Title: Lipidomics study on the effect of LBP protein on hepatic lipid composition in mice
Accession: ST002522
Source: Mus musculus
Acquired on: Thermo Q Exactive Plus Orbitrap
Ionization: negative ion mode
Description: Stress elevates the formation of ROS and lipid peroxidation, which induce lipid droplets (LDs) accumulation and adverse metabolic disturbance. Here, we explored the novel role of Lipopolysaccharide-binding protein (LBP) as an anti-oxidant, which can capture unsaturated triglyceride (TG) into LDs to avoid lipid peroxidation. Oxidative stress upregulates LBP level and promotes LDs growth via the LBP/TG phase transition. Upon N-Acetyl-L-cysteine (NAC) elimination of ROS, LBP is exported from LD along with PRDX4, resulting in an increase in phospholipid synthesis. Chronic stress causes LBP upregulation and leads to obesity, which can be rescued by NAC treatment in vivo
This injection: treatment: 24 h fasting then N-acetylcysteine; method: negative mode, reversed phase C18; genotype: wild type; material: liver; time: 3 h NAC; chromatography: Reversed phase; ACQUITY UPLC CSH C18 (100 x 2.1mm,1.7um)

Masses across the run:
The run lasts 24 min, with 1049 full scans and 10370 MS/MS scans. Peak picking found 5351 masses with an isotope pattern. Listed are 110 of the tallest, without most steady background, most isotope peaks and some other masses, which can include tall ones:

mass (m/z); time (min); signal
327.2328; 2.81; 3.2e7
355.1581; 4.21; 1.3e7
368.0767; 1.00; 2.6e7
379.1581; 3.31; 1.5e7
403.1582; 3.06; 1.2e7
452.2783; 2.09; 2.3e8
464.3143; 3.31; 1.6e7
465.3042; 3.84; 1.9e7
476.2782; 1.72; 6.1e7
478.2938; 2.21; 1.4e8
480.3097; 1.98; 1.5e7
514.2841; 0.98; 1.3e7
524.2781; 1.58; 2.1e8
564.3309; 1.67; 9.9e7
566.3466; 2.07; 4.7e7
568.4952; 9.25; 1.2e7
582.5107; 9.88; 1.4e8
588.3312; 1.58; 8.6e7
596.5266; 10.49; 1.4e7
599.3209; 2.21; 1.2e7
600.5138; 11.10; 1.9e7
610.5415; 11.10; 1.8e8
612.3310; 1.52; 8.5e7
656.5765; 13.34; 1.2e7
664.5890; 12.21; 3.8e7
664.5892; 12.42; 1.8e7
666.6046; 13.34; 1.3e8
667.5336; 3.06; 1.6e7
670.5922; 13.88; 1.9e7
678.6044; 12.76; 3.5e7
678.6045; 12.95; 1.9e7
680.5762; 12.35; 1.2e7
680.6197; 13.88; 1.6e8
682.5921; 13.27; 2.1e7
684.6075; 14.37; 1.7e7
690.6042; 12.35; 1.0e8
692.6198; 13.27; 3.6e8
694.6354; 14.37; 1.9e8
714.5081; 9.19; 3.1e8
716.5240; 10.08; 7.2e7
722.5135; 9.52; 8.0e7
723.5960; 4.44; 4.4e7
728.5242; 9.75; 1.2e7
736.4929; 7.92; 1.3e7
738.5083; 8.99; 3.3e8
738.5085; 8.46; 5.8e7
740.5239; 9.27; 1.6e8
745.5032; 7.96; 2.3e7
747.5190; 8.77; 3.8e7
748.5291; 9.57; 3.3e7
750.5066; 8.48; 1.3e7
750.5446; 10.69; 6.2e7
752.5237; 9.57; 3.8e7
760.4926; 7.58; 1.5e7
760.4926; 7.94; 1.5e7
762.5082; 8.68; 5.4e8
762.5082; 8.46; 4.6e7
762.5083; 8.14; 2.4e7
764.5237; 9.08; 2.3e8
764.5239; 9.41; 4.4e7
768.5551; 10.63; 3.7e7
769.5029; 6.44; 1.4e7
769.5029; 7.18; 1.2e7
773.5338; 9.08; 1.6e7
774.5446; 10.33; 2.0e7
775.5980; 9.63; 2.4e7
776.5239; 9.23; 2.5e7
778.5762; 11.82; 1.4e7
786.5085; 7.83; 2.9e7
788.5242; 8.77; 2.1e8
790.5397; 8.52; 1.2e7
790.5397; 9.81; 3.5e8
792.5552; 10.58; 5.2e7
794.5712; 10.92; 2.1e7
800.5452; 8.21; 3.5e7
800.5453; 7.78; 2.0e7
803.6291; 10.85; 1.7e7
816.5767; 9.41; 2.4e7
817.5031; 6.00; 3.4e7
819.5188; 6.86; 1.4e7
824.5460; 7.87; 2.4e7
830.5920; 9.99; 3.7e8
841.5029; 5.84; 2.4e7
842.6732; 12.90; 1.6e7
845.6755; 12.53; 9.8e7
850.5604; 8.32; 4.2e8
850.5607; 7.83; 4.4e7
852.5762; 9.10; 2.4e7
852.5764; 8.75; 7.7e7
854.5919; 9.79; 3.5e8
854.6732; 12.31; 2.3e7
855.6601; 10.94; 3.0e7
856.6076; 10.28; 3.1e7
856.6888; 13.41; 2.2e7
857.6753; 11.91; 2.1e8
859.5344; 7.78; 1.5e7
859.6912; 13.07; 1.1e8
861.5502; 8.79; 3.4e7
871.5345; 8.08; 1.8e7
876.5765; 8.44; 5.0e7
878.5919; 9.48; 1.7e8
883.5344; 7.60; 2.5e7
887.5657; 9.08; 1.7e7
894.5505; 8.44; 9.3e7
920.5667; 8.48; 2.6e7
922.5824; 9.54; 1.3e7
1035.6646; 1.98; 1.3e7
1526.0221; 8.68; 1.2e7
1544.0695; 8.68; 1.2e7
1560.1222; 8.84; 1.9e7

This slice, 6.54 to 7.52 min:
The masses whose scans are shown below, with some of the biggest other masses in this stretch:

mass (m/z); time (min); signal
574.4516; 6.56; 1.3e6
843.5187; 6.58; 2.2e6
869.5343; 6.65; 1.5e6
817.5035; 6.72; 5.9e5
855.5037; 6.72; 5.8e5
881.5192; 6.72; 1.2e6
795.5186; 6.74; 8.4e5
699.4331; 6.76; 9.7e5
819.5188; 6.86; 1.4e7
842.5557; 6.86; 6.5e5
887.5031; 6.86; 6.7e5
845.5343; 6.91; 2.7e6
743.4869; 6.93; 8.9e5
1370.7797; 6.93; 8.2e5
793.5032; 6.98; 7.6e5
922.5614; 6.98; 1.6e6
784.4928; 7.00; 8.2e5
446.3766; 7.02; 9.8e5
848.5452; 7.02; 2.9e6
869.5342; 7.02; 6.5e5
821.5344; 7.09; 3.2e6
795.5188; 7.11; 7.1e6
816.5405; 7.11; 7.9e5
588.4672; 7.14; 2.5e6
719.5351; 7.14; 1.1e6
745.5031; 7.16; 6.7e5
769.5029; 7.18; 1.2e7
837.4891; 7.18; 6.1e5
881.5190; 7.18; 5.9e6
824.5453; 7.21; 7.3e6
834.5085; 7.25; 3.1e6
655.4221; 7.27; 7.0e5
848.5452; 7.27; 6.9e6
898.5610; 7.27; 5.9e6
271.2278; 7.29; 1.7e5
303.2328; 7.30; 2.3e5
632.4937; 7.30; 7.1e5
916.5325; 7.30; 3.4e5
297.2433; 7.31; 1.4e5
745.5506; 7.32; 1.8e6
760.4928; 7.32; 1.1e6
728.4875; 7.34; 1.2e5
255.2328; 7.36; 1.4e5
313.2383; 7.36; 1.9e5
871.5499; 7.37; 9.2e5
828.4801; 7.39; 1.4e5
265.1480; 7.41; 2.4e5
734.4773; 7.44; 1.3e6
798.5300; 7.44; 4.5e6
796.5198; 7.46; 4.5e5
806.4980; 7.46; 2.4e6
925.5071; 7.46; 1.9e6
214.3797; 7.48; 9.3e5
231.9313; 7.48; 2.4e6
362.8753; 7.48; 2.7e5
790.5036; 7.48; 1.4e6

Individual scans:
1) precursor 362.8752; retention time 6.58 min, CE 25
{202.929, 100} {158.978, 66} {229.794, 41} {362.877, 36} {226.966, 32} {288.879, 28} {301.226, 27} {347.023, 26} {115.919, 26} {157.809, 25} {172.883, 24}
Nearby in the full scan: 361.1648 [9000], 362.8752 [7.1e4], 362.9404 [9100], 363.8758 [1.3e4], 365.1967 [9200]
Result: Reads as inorganic or metal-containing ion. Estimated probability 0.65.

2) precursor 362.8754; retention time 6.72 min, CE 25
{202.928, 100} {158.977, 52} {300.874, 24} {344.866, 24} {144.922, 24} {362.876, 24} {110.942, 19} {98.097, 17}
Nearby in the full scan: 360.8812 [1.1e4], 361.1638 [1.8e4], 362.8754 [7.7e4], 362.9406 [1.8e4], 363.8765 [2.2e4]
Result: Reads as inorganic or metal-containing ion. Estimated probability 0.80.

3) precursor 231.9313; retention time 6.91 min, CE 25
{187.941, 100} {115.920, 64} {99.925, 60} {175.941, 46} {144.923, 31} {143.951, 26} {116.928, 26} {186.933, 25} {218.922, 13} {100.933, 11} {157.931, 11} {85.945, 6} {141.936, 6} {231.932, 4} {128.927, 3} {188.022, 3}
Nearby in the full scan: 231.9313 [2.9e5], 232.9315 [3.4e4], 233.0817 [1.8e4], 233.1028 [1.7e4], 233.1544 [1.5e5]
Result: Reads as inorganic or metal-containing ion. Estimated probability 0.80.

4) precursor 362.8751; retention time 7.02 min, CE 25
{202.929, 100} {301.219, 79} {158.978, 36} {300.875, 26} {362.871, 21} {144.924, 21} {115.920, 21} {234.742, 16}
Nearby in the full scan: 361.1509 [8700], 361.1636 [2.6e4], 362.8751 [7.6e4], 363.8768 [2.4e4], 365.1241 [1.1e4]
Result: Reads as inorganic or metal-containing ion. Estimated probability 0.80.

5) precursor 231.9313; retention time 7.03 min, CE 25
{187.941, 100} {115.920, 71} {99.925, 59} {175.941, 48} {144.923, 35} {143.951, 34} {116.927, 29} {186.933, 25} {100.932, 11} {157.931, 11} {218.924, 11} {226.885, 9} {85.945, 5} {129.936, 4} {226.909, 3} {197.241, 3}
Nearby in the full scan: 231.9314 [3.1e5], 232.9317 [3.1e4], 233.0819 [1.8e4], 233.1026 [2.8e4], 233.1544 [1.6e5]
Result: Reads as inorganic or metal-containing ion. Estimated probability 0.80.

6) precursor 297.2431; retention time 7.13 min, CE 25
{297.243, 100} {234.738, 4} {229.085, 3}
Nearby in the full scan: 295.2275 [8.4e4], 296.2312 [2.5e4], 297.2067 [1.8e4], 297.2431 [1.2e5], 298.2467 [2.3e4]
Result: Best ion formula, uncertain: C18H33O3-. A better scan would help confirm this.

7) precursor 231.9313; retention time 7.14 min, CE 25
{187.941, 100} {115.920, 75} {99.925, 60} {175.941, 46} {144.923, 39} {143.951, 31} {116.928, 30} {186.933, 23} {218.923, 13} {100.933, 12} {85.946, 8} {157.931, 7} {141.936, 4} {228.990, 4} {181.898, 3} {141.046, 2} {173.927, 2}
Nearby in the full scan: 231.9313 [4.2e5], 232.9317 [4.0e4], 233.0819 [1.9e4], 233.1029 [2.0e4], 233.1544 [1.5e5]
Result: Reads as inorganic or metal-containing ion. Estimated probability 0.80.

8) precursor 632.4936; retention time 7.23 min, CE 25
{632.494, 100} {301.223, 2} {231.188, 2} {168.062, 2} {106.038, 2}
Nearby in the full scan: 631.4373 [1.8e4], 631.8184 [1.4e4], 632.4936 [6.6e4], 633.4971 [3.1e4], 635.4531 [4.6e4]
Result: Best ion formula, uncertain: C35H70NO6S-. A better scan would help confirm this.

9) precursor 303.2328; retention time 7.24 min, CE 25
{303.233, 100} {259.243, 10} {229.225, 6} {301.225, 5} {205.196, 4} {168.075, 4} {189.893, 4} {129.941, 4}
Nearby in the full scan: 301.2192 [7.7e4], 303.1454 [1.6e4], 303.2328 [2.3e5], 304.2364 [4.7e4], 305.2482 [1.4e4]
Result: Best ion formula, uncertain: C20H31O2-. Possibly formed in the source.

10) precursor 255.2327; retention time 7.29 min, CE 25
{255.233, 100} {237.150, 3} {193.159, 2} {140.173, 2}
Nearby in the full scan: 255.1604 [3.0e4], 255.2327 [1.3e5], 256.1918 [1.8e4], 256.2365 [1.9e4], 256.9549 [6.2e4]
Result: Composition C16H31O2-; not identified further. Possibly formed in the source.

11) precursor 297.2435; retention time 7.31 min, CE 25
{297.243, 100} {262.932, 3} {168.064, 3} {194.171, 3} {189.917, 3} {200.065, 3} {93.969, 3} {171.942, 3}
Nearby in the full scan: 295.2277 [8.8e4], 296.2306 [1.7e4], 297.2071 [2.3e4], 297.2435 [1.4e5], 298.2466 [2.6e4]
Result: Best ion formula, uncertain: C18H33O3-.

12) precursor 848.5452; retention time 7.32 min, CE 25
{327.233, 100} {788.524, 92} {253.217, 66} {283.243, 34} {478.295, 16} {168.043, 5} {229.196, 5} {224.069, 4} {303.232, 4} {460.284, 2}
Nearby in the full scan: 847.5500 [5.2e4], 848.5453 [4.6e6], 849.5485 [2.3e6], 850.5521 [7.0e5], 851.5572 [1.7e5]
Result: phosphatidylcholine; PC 16:1_22:6; C46H78NO8P; [M+HCOO]-.
Annotated peaks: 788.524: C45H75NO8P-; 327.233: C22H31O2-; 283.243: C21H31-; 253.217: C16H29O2-; 229.196: C17H25-; 168.043: C4H11NO4P-

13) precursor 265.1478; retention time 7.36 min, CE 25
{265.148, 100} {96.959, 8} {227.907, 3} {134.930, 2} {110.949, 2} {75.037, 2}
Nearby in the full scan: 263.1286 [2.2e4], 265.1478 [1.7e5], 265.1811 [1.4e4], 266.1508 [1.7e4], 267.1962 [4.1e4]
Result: Best ion formula, uncertain: C12H25O4S-.

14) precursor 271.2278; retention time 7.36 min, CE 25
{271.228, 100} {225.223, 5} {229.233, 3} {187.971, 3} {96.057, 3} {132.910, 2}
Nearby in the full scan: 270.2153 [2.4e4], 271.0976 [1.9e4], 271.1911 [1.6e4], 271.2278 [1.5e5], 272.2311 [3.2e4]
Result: Best ion formula, uncertain: C16H31O3-.

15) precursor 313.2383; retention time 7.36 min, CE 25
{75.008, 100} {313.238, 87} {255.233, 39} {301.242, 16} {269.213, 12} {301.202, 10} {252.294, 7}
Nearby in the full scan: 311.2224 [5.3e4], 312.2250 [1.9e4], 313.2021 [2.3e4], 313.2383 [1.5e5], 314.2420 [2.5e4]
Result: Ion C18H33O4-, likely [M-H]- of C18H34O4; structure open.

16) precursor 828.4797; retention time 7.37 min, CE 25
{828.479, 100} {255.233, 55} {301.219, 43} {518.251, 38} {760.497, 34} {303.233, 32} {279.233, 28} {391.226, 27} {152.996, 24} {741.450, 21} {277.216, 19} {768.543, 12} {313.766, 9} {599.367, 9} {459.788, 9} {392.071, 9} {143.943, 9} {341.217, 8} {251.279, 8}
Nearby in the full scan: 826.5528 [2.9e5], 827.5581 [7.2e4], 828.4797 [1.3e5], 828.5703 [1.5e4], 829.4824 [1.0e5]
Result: A weak lead: PS 38:6, C44H74NO10P, [M+Na-2H]-. Another ion of the same compound would help confirm this. Estimated probability 0.65.
Annotated peaks: 828.479: precursor; 741.450: C43H66O8P-; 303.233: C20H31O2-; 279.233: C18H31O2-; 277.216: C18H29O2-; 255.233: C16H31O2-

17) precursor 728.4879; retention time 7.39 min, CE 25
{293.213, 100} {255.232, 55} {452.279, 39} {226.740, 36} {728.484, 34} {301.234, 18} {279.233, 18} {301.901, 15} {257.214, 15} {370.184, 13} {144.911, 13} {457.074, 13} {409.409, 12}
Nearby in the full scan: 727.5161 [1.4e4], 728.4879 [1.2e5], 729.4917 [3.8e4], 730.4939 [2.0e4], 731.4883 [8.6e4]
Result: Ion C39H71NO9P-, likely [M-H]- of C39H72NO9P; structure open. Estimated probability 0.92.
Annotated peaks: 728.484: precursor; 452.279: C21H43NO7P-; 279.233: C18H31O2-; 257.214: C18H27N-•; 255.232: C16H31O2-

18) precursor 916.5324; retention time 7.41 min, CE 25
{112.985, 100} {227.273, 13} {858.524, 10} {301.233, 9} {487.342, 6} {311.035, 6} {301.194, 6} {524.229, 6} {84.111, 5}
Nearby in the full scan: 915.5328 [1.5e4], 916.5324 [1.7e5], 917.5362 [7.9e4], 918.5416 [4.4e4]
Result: Appears at about the same time as scan 12, and the two masses fit one molecule, C46H78NO8P, as [M+HCOO]- there and [M+HCOO+HCOONa]- here. That would make the ion C48H80NNaO12P-.
Annotated peaks: 858.524: C46H78NNaO10P-; 487.342: C30H47O5-; 112.985: C2H2NaO4-

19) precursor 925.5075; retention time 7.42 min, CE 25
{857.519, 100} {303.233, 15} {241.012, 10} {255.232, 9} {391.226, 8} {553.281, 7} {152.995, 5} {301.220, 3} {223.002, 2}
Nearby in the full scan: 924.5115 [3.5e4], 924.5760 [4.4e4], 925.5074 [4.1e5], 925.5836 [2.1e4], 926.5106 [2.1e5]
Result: Probably PI 36:4, C45H79O13P, as [M-H+HCOONa]-. Another ion of the same compound would help confirm this. Estimated probability 0.84.
Annotated peaks: 857.519: C45H78O13P-; 303.233: C20H31O2-; 255.232: C16H31O2-

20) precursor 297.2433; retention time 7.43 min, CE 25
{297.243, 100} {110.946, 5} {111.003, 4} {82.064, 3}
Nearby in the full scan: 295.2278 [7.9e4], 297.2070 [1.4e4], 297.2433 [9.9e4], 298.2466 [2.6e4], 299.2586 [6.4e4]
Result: Best ion formula, uncertain: C18H33O3-. A better scan would help confirm this.

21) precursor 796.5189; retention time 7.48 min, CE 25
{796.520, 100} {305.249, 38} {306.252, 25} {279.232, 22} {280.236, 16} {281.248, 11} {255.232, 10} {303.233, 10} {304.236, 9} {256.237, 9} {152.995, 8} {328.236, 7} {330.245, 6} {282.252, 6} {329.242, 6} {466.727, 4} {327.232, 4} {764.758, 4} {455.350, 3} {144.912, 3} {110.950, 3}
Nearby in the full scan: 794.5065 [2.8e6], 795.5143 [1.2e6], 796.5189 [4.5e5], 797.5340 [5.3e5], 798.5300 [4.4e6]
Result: Best ion formula, uncertain: C44H76O10P-.

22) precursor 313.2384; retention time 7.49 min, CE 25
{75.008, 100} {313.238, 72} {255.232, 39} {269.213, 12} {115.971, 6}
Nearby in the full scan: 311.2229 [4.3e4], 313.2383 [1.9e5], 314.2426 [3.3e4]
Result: Ion C18H33O4-, likely [M-H]- of C18H34O4; structure open.

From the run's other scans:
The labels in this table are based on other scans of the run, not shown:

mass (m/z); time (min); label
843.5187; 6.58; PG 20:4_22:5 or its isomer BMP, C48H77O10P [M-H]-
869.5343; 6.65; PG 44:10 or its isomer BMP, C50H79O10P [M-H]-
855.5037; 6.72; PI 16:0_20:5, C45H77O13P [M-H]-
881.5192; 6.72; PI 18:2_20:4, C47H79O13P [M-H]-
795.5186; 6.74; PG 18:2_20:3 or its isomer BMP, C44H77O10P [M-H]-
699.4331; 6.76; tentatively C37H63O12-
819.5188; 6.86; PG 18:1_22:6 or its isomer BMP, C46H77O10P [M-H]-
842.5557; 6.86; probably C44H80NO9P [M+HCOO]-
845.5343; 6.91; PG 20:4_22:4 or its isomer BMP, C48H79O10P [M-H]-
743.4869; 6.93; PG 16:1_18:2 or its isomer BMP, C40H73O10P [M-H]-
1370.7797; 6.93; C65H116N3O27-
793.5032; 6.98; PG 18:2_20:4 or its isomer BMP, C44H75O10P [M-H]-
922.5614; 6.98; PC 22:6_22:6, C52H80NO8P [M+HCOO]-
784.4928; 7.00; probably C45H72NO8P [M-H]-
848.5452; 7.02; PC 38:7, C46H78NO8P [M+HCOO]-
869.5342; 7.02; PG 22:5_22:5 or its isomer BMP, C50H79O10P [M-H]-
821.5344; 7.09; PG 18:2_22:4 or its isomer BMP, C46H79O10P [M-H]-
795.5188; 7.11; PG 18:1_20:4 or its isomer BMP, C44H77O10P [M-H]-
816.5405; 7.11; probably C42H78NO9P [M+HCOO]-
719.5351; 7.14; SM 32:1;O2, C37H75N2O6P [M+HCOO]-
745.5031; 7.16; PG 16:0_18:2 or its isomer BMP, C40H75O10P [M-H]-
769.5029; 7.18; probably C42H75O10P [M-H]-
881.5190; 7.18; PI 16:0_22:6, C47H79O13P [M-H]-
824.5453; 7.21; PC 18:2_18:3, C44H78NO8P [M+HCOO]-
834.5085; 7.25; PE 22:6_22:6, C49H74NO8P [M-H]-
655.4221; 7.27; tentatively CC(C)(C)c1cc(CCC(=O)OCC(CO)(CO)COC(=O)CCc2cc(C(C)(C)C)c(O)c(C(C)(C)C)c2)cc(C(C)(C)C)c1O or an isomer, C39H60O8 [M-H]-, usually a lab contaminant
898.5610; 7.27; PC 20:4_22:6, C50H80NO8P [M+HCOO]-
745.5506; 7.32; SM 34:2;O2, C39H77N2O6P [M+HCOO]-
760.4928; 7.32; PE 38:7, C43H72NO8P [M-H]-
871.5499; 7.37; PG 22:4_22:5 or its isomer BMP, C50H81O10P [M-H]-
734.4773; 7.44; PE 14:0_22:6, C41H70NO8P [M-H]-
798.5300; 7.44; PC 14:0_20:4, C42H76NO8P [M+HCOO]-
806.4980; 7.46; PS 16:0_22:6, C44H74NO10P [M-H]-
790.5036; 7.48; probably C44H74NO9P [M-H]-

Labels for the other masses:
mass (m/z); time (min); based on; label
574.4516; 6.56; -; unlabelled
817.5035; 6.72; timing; probably [M+Na-2H]- of the molecule that gives 795.5186 (PG 18:2_20:3 or its isomer BMP)
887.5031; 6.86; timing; probably [M-H+HCOONa]- of the molecule that gives 819.5188 (PG 18:1_22:6 or its isomer BMP)
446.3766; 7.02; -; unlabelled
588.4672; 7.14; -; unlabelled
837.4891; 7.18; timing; probably [M-H+HCOONa]- of the molecule that gives 769.5029 (C42H75O10P)
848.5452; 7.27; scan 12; PC 16:1_22:6, C46H78NO8P [M+HCOO]-
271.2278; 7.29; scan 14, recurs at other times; tentatively C16H31O3- (perhaps background, or a peak's tail)
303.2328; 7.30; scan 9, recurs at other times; tentatively C20H31O2- (perhaps background, or a peak's tail)
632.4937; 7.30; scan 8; tentatively C35H70NO6S-
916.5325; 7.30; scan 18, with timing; probably [M+HCOO+HCOONa]- of the molecule that gives 848.5452 (PC 16:1_22:6)
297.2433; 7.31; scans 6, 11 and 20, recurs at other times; tentatively C18H33O3- (perhaps background, or a peak's tail)
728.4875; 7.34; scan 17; probably C39H72NO9P [M-H]-
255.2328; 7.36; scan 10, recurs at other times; probably C16H31O2- (perhaps background, or a peak's tail)
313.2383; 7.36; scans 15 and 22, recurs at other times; probably C18H34O4 [M-H]- (perhaps background, or a peak's tail)
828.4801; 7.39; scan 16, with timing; probably [M+Na-2H]- of the molecule that gives 806.4980 (PS 16:0_22:6)
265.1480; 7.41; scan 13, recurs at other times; tentatively C12H25O4S- (perhaps background, or a peak's tail)
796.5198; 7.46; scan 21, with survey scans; probably an isotope peak of 793.5032
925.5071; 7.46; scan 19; likely PI 36:4, C45H79O13P [M-H+HCOONa]-
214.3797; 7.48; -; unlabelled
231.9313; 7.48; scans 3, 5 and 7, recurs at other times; probably an inorganic or metal-containing ion (perhaps background, or a peak's tail)
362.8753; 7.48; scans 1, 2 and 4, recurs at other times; probably an inorganic or metal-containing ion (perhaps background, or a peak's tail)

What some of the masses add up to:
- At 6.74 min, 2 masses probably come from one molecule, PG 18:2_20:3 or its isomer BMP (C44H77O10P): 795.5186 [M-H]- and 817.5035 [M+Na-2H]-.
- At 6.86 min, 2 masses probably come from one molecule, PG 18:1_22:6 or its isomer BMP (C46H77O10P): 819.5188 [M-H]- and 887.5031 [M-H+HCOONa]-.
- At 7.18 min, 2 masses probably come from one molecule, C42H75O10P: 769.5029 [M-H]- and 837.4891 [M-H+HCOONa]-.
- At 7.27 min, 2 masses probably come from one molecule, PC 16:1_22:6 (C46H78NO8P): 848.5452 [M+HCOO]- and 916.5325 [M+HCOO+HCOONa]-.
- At 7.46 min, 2 masses probably come from one molecule, PS 16:0_22:6 (C44H74NO10P): 806.4980 [M-H]- and 828.4801 [M+Na-2H]-.